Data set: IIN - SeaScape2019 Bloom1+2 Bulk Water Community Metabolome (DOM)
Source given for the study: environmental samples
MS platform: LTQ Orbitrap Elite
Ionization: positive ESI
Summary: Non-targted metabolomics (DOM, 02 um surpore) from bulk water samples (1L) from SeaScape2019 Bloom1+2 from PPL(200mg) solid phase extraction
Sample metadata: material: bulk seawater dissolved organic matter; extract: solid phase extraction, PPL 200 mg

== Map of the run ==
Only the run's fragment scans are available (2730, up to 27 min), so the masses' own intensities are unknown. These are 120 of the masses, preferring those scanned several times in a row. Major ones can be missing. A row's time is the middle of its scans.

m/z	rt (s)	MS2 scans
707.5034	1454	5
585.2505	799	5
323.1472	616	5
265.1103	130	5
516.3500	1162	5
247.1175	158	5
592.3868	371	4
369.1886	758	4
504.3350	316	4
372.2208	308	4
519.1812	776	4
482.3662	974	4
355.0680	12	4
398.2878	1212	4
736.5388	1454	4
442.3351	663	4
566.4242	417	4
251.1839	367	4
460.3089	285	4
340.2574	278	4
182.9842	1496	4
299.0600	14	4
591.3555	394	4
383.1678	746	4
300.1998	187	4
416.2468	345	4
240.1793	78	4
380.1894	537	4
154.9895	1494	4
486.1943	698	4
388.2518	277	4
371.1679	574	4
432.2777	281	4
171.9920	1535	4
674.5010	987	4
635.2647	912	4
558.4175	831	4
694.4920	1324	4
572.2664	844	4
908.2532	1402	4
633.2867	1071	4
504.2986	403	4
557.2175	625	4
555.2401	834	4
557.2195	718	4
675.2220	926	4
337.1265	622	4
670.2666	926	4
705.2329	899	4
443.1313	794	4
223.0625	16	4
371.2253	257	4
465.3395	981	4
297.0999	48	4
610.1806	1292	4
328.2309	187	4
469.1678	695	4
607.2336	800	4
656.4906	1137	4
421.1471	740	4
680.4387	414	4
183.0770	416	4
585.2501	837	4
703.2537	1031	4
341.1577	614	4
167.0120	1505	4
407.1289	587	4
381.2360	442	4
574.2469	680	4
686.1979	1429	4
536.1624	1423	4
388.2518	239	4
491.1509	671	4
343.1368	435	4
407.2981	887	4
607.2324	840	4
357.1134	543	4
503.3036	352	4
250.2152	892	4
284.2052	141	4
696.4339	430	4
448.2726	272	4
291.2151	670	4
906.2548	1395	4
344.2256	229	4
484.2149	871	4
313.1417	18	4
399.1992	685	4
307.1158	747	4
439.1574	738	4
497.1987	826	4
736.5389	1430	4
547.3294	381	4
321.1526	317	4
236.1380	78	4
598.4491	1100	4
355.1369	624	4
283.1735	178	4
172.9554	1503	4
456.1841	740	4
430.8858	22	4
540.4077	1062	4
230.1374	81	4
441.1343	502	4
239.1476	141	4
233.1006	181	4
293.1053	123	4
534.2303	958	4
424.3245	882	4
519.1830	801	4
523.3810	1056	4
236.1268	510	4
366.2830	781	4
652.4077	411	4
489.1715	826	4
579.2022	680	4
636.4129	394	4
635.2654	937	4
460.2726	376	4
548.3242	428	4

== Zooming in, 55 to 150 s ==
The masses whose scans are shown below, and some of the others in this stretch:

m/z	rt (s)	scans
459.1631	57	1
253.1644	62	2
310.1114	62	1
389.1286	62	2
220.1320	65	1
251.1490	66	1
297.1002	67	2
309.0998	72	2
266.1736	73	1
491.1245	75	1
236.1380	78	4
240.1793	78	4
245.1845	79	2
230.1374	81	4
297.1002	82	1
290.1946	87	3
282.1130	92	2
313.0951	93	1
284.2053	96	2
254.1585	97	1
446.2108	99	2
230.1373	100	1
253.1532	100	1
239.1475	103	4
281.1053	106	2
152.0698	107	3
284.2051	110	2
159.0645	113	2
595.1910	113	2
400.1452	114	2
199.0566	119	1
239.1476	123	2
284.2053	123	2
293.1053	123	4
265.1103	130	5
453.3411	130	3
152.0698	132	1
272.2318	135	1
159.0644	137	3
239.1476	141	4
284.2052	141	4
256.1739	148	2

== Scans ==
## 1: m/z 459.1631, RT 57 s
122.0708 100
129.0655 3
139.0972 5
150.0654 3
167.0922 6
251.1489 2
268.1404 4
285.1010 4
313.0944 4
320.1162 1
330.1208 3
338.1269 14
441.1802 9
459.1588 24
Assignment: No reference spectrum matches. Ranked ion formulas (unconfirmed): C17H27N6O7S+, score 0.11. Low-mass fragments fit 167.0922 C7H11N4O+, 139.0972 C6H11N4+, 122.0708 C6H8N3+.

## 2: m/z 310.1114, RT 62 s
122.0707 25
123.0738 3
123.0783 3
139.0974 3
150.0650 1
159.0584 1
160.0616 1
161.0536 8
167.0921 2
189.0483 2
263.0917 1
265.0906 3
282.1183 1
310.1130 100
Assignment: Best ion formula, uncertain: C12H16N5O5+.
Annotated peaks: 122.0707 C6H8N3+ | 123.0783 C6H9N3+• | 139.0974 C6H11N4+ | 160.0616 C7H6N5+ | 167.0921 C7H11N4O+ | 282.1183 C11H16N5O4+ loss of CO | 310.1130 C12H16N5O5+ precursor

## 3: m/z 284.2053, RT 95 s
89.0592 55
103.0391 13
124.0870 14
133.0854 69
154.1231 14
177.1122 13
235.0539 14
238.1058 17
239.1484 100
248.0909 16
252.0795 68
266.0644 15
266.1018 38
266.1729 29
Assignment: Likely formula C12H26O6 ([M+NH4]+, ion C12H30NO6+).
Annotated peaks: 89.0592 C4H9O2+ | 103.0391 C4H7O3+ | 133.0854 C6H13O3+ | 239.1484 C10H23O6+ loss of C2H7N

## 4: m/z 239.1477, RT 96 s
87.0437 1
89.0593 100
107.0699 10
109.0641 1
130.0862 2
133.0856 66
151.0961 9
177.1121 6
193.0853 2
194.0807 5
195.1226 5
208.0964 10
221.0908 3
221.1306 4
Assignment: Likely pentaethylene glycol, OCCOCCOCCOCCOCCO (C10H22O6, [M+H]+). Class: Organooxygen compounds.
Annotated peaks: 89.0593 C4H9O2+ (piece *CCOCCO) | 107.0699 C4H11O3+ (piece *OCCOCCO) | 133.0856 C6H13O3+ (piece *CCOCCOCCO) | 151.0961 C6H15O4+ (piece *OCCOCCOCCO) | 177.1121 C8H17O4+ (piece *CCOCCOCCOCCO) | 195.1226 C8H19O5+ loss of C2H4O
Structure candidates for C10H22O6 [M+H]+, most likely first: pentaethylene glycol, OCCOCCOCCOCCOCCO (83%) | other (17%)

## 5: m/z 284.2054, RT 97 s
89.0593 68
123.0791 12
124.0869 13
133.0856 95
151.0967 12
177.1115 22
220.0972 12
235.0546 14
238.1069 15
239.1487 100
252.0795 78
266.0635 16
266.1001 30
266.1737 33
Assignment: Likely formula C12H26O6 ([M+NH4]+, ion C12H30NO6+).
Annotated peaks: 89.0593 C4H9O2+ | 123.0791 C8H11O+ | 133.0856 C6H13O3+ | 151.0967 C6H15O4+ | 239.1487 C10H23O6+ loss of C2H7N

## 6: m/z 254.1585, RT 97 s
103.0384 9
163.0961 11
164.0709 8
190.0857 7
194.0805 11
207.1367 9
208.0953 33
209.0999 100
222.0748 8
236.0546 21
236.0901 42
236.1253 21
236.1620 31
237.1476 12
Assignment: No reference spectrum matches. Formula: undetermined. Losses from the precursor: C3H9NO2 to 163.0961. Low-mass fragments fit 163.0961 C7H15O4+.

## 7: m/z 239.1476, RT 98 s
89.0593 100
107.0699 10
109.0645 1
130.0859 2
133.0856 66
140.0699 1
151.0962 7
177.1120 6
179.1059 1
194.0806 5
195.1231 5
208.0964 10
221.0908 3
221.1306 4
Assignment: Likely pentaethylene glycol, OCCOCCOCCOCCOCCO (C10H22O6, [M+H]+).
Annotated peaks: 89.0593 C4H9O2+ (piece *CCOCCO) | 107.0699 C4H11O3+ (piece *OCCOCCO) | 133.0856 C6H13O3+ (piece *CCOCCOCCO) | 151.0962 C6H15O4+ (piece *OCCOCCOCCO) | 177.1120 C8H17O4+ (piece *CCOCCOCCOCCO)
Structure candidates for C10H22O6 [M+H]+, most likely first: pentaethylene glycol, OCCOCCOCCOCCOCCO (83%) | other (17%)

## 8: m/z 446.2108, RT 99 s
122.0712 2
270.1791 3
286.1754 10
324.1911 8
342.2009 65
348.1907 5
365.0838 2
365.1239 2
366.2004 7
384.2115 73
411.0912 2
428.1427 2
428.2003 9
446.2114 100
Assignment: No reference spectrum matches. Ranked ion formulas (unconfirmed): C19H32N3O9+, score 0.87. If right, neutral C19H31N3O9, [M+H]+. Under C19H32N3O9+: assigned ions: 428.2003 C19H30N3O8+, 384.2115 C18H30N3O6+, 366.2004 C18H28N3O5+, 348.1907 C18H26N3O4+, 342.2009 C16H28N3O5+, 324.1911 C16H26N3O4+, 286.1754 C13H24N3O4+. Losses from the precursor: H2O to 428.2003.

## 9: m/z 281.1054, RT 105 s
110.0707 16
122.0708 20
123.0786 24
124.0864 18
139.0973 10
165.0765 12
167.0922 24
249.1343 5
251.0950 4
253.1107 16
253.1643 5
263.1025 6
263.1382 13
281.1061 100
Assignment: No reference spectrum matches. Ranked ion formulas (unconfirmed): C12H17N4O2S+, score 0.29. Losses from the precursor: CO to 253.1107, CH2O to 251.0950. Low-mass fragments fit 167.0922 C7H11N4O+, 139.0973 C6H11N4+, 124.0864 C6H10N3+, 122.0708 C6H8N3+, 110.0707 C5H8N3+.

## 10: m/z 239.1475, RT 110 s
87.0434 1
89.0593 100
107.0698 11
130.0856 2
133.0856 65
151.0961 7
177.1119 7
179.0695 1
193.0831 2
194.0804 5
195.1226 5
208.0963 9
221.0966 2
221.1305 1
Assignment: Likely pentaethylene glycol, OCCOCCOCCOCCOCCO (C10H22O6, [M+H]+).
Annotated peaks: 89.0593 C4H9O2+ (piece *CCOCCO) | 107.0698 C4H11O3+ (piece *OCCOCCO) | 133.0856 C6H13O3+ (piece *CCOCCOCCO) | 151.0961 C6H15O4+ (piece *OCCOCCOCCO) | 177.1119 C8H17O4+ (piece *CCOCCOCCOCCO) | 195.1226 C8H19O5+ loss of C2H4O
Structure candidates for C10H22O6 [M+H]+, most likely first: pentaethylene glycol, OCCOCCOCCOCCOCCO (83%) | other (17%)

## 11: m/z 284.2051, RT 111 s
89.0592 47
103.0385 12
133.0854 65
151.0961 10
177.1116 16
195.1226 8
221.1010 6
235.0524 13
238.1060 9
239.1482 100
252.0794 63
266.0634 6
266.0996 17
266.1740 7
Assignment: Likely formula C12H26O6 ([M+NH4]+, ion C12H30NO6+).
Annotated peaks: 89.0592 C4H9O2+ | 103.0385 C4H7O3+ | 133.0854 C6H13O3+ | 151.0961 C6H15O4+ | 195.1226 C8H19O5+ loss of C4H11NO | 239.1482 C10H23O6+ loss of C2H7N

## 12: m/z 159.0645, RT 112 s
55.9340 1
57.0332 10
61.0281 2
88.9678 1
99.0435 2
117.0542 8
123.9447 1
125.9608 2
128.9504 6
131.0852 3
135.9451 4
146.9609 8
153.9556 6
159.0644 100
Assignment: Likely formula C7H10O4 ([M+H]+, ion C7H11O4+).

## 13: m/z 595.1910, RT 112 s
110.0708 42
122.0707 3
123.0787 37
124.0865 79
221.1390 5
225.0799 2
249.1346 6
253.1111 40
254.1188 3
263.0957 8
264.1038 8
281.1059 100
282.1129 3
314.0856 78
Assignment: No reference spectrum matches. Formula: undetermined. Low-mass fragments fit 124.0865 C6H10N3+, 110.0708 C5H8N3+.

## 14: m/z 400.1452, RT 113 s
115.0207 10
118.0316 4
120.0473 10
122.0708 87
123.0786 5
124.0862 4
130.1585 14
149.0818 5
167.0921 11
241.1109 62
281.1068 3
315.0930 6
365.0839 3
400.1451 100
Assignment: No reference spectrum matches. Formula: undetermined. Low-mass fragments fit 167.0921 C7H11N4O+, 149.0818 C7H9N4+, 130.1585 C8H20N+, 122.0708 C6H8N3+.

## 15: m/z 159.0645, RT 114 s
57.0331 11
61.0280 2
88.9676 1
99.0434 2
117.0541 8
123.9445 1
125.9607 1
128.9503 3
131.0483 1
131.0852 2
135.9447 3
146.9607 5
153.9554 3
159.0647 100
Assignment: Likely formula C7H10O4 ([M+H]+, ion C7H11O4+).
Annotated peaks: 57.0331 C3H5O+ | 61.0280 C2H5O2+ loss of C5H6O2 | 99.0434 C5H7O2+ loss of C2H4O2 | 117.0541 C5H9O3+ loss of C2H2O | 159.0647 C7H11O4+ precursor
Structure candidates, most likely first: Glyceryl diacetate, CC(=O)OCC(CO)OC(C)=O as [M+H-H2O]+ (7%) | 2-acetyloxyprop-1-enyl acetate, CC(=O)OC=C(C)OC(C)=O as [M+H]+ (5%) | (3-acetyloxy-2-hydroxypropyl) acetate, CC(=O)OCC(O)COC(C)=O as [M+H-H2O]+ (4%) | other (84%)

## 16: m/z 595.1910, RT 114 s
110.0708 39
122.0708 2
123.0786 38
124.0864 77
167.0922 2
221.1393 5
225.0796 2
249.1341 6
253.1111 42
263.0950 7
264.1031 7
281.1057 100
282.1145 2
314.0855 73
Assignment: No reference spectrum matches. Formula: undetermined. Low-mass fragments fit 124.0864 C6H10N3+, 110.0708 C5H8N3+.

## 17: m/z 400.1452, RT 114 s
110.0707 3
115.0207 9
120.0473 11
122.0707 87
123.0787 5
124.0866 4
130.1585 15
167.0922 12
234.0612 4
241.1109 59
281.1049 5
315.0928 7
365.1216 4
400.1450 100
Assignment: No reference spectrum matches. Formula: undetermined. Low-mass fragments fit 167.0922 C7H11N4O+, 130.1585 C8H20N+, 122.0707 C6H8N3+.

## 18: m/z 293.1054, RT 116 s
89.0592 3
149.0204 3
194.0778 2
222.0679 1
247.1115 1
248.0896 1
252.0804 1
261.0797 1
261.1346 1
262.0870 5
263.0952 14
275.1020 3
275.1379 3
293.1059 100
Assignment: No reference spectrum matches. Ranked ion formulas (unconfirmed): C14H23Cl2O2+, score 0.21. Losses from the precursor: CH2O to 263.0952. Low-mass fragments fit 89.0592 C4H9O2+.

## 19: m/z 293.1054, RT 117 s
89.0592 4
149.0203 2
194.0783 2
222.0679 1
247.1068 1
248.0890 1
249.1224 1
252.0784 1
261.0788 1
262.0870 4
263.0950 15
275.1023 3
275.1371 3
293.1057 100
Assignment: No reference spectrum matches. Ranked ion formulas (unconfirmed): C13H17N4O2S+, score 0.11. Losses from the precursor: CH2O to 263.0950. Low-mass fragments fit 89.0592 C4H9O2+.

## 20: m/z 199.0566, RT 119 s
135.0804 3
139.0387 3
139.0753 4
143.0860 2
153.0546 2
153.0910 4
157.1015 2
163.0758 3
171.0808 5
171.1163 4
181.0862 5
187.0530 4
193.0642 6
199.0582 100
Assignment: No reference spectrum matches. Formula: undetermined.

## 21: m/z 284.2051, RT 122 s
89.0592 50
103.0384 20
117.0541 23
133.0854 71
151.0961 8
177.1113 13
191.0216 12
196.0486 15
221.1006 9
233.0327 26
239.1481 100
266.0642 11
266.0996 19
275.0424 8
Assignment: Best ion formula, uncertain: C12H30NO6+.
Annotated peaks: 89.0592 C4H9O2+ | 103.0384 C4H7O3+ | 117.0541 C5H9O3+ | 133.0854 C6H13O3+ | 151.0961 C6H15O4+ | 239.1481 C10H23O6+ loss of C2H7N

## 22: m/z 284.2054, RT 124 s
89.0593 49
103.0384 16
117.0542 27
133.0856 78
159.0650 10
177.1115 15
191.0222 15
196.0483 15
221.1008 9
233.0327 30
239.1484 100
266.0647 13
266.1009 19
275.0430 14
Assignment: Likely formula C12H26O6 ([M+NH4]+, ion C12H30NO6+). This scan alone may not settle the call.
Annotated peaks: 89.0593 C4H9O2+ | 103.0384 C4H7O3+ | 117.0542 C5H9O3+ | 133.0856 C6H13O3+ | 239.1484 C10H23O6+ loss of C2H7N
Structure candidates for C12H26O6 [M+NH4]+, most likely first: 3,6,9,12,15-Pentaoxaheptadecan-1-ol, CCOCCOCCOCCOCCOCCO (49%) | other (51%)

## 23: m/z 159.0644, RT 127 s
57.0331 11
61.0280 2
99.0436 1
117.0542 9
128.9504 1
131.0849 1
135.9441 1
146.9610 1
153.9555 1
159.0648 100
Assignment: Best ion formula, uncertain: C7H11O4+.
Annotated peaks: 57.0331 C3H5O+ | 61.0280 C2H5O2+ loss of C5H6O2 | 99.0436 C5H7O2+ loss of C2H4O2 | 117.0542 C5H9O3+ loss of C2H2O | 159.0648 C7H11O4+ precursor
Structure candidates, most likely first: (3-acetyloxy-2-hydroxypropyl) acetate, CC(=O)OCC(O)COC(C)=O as [M+H-H2O]+ (26%) | Glyceryl diacetate, CC(=O)OCC(CO)OC(C)=O as [M+H-H2O]+ (25%) | 2-acetyloxyprop-1-enyl acetate, CC(=O)OC=C(C)OC(C)=O as [M+H]+ (5%) | [(E)-3-acetyloxyprop-2-enyl] acetate, CC(=O)OC=CCOC(C)=O as [M+H]+ (3%) | other (41%)

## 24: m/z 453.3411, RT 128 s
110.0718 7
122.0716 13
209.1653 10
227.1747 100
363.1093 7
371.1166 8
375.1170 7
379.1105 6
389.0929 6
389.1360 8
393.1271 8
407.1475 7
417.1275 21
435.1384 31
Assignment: Best ion formula, uncertain: C24H45N4O4+. This scan alone may not settle the call.
Annotated peaks: 122.0716 C6H8N3+ | 227.1747 C12H23N2O2+

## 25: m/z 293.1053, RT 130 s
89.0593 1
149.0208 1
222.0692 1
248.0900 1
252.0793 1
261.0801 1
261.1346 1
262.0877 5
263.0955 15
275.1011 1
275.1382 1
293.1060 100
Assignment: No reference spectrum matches. Ranked ion formulas (unconfirmed): C13H17N4O2S+, score 0.51; C14H23Cl2O2+, score 0.08. If right, neutral C13H16N4O2S, [M+H]+. Under C13H17N4O2S+: fragment formulas: 263.0955 C12H15N4OS+, 261.0801 C12H13N4OS+, 252.0793 C11H14N3O2S+, 222.0692 C10H12N3OS+. Losses from the precursor: CH2O to 263.0955.

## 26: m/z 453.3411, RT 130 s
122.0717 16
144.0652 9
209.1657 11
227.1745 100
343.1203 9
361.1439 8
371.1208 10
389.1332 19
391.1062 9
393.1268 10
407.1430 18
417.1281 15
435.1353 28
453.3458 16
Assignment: Best ion formula, uncertain: C24H45N4O4+. This scan alone may not settle the call.
Annotated peaks: 122.0717 C6H8N3+ | 144.0652 C6H10NO3+ | 227.1745 C12H23N2O2+ | 453.3458 C24H45N4O4+ precursor

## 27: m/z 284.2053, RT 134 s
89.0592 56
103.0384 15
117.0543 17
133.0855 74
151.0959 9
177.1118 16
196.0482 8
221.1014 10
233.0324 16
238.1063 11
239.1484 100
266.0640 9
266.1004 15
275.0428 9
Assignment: Likely formula C12H26O6 ([M+NH4]+, ion C12H30NO6+).
Annotated peaks: 89.0592 C4H9O2+ | 103.0384 C4H7O3+ | 117.0543 C5H9O3+ | 133.0855 C6H13O3+ | 151.0959 C6H15O4+ | 239.1484 C10H23O6+ loss of C2H7N

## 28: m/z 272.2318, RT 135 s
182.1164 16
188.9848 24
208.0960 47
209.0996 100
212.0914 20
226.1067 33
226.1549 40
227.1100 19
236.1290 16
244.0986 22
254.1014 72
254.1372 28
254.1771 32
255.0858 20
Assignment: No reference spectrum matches. Formula: undetermined.

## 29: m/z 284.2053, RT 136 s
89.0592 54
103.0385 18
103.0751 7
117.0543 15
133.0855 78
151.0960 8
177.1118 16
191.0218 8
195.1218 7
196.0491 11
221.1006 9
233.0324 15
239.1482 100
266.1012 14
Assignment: Likely formula C12H26O6 ([M+NH4]+, ion C12H30NO6+).
Annotated peaks: 89.0592 C4H9O2+ | 103.0385 C4H7O3+ | 103.0751 C5H11O2+ | 117.0543 C5H9O3+ | 133.0855 C6H13O3+ | 151.0960 C6H15O4+ | 195.1218 C8H19O5+ loss of C4H11NO | 239.1482 C10H23O6+ loss of C2H7N

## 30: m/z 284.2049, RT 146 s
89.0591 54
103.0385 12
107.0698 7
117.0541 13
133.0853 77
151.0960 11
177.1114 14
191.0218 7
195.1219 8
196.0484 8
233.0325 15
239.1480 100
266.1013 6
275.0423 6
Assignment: [M+NH4]+ of C12H26O6; best candidate, uncertain: 3,6,9,12,15-Pentaoxaheptadecan-1-ol, CCOCCOCCOCCOCCOCCO.
Annotated peaks: 89.0591 C4H9O2+ | 103.0385 C4H7O3+ | 107.0698 C4H11O3+ | 117.0541 C5H9O3+ | 133.0853 C6H13O3+ | 151.0960 C6H15O4+ | 195.1219 C8H19O5+ loss of C4H11NO | 239.1480 C10H23O6+ loss of C2H7N
Structure candidates for C12H26O6 [M+NH4]+, most likely first: 3,6,9,12,15-Pentaoxaheptadecan-1-ol, CCOCCOCCOCCOCCOCCO (51%) | other (49%)

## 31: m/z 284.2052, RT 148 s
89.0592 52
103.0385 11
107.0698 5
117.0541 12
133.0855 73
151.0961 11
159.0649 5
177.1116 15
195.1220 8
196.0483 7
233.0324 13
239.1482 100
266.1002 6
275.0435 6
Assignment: [M+NH4]+ of C12H26O6; best candidate, uncertain: 3,6,9,12,15-Pentaoxaheptadecan-1-ol, CCOCCOCCOCCOCCOCCO. Class: Organooxygen compounds.
Annotated peaks: 89.0592 C4H9O2+ | 103.0385 C4H7O3+ | 107.0698 C4H11O3+ | 117.0541 C5H9O3+ | 133.0855 C6H13O3+ | 151.0961 C6H15O4+ | 195.1220 C8H19O5+ loss of C4H11NO | 239.1482 C10H23O6+ loss of C2H7N
Structure candidates for C12H26O6 [M+NH4]+, most likely first: 3,6,9,12,15-Pentaoxaheptadecan-1-ol, CCOCCOCCOCCOCCOCCO (52%) | other (48%)

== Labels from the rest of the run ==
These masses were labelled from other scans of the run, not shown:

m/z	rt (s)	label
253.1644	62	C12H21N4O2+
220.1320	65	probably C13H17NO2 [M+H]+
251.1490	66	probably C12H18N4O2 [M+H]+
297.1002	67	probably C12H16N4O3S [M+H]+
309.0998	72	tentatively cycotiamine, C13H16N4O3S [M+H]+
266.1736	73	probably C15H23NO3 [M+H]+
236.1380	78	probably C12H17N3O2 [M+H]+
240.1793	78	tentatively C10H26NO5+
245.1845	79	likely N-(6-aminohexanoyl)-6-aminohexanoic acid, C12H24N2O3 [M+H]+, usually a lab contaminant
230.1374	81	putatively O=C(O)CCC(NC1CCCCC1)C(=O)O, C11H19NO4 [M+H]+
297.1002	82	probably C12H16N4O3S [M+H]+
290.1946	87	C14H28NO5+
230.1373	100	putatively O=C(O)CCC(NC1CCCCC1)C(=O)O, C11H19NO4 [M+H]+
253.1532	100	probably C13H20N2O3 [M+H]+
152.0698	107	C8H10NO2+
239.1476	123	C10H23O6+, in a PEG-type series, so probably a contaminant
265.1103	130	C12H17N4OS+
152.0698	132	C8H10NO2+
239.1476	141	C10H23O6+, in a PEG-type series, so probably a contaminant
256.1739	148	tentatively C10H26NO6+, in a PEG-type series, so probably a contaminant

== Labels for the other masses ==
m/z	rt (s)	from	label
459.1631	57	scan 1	not assigned
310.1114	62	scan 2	tentatively C12H16N5O5+
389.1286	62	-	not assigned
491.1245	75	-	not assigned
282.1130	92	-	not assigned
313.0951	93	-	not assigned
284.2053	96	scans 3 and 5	probably C12H26O6 [M+NH4]+
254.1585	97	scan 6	not assigned
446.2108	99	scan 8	not assigned
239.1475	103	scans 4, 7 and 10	likely pentaethylene glycol, C10H22O6 [M+H]+, usually a lab contaminant
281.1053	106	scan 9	not assigned
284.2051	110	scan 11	probably C12H26O6 [M+NH4]+
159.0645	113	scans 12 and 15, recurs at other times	probably C7H10O4 [M+H]+ (perhaps background, or a peak's tail)
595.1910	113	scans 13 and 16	not assigned
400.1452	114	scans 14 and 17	not assigned
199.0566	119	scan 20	not assigned
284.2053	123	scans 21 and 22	probably C12H26O6 [M+NH4]+
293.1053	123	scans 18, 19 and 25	not assigned
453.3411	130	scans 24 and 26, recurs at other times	tentatively C24H45N4O4+ (perhaps background, or a peak's tail)
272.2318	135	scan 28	not assigned
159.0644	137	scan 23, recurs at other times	tentatively C7H11O4+ (perhaps background, or a peak's tail)
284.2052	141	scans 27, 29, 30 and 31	tentatively 3,6,9,12,15-Pentaoxaheptadecan-1-ol, C12H26O6 [M+NH4]+, usually a lab contaminant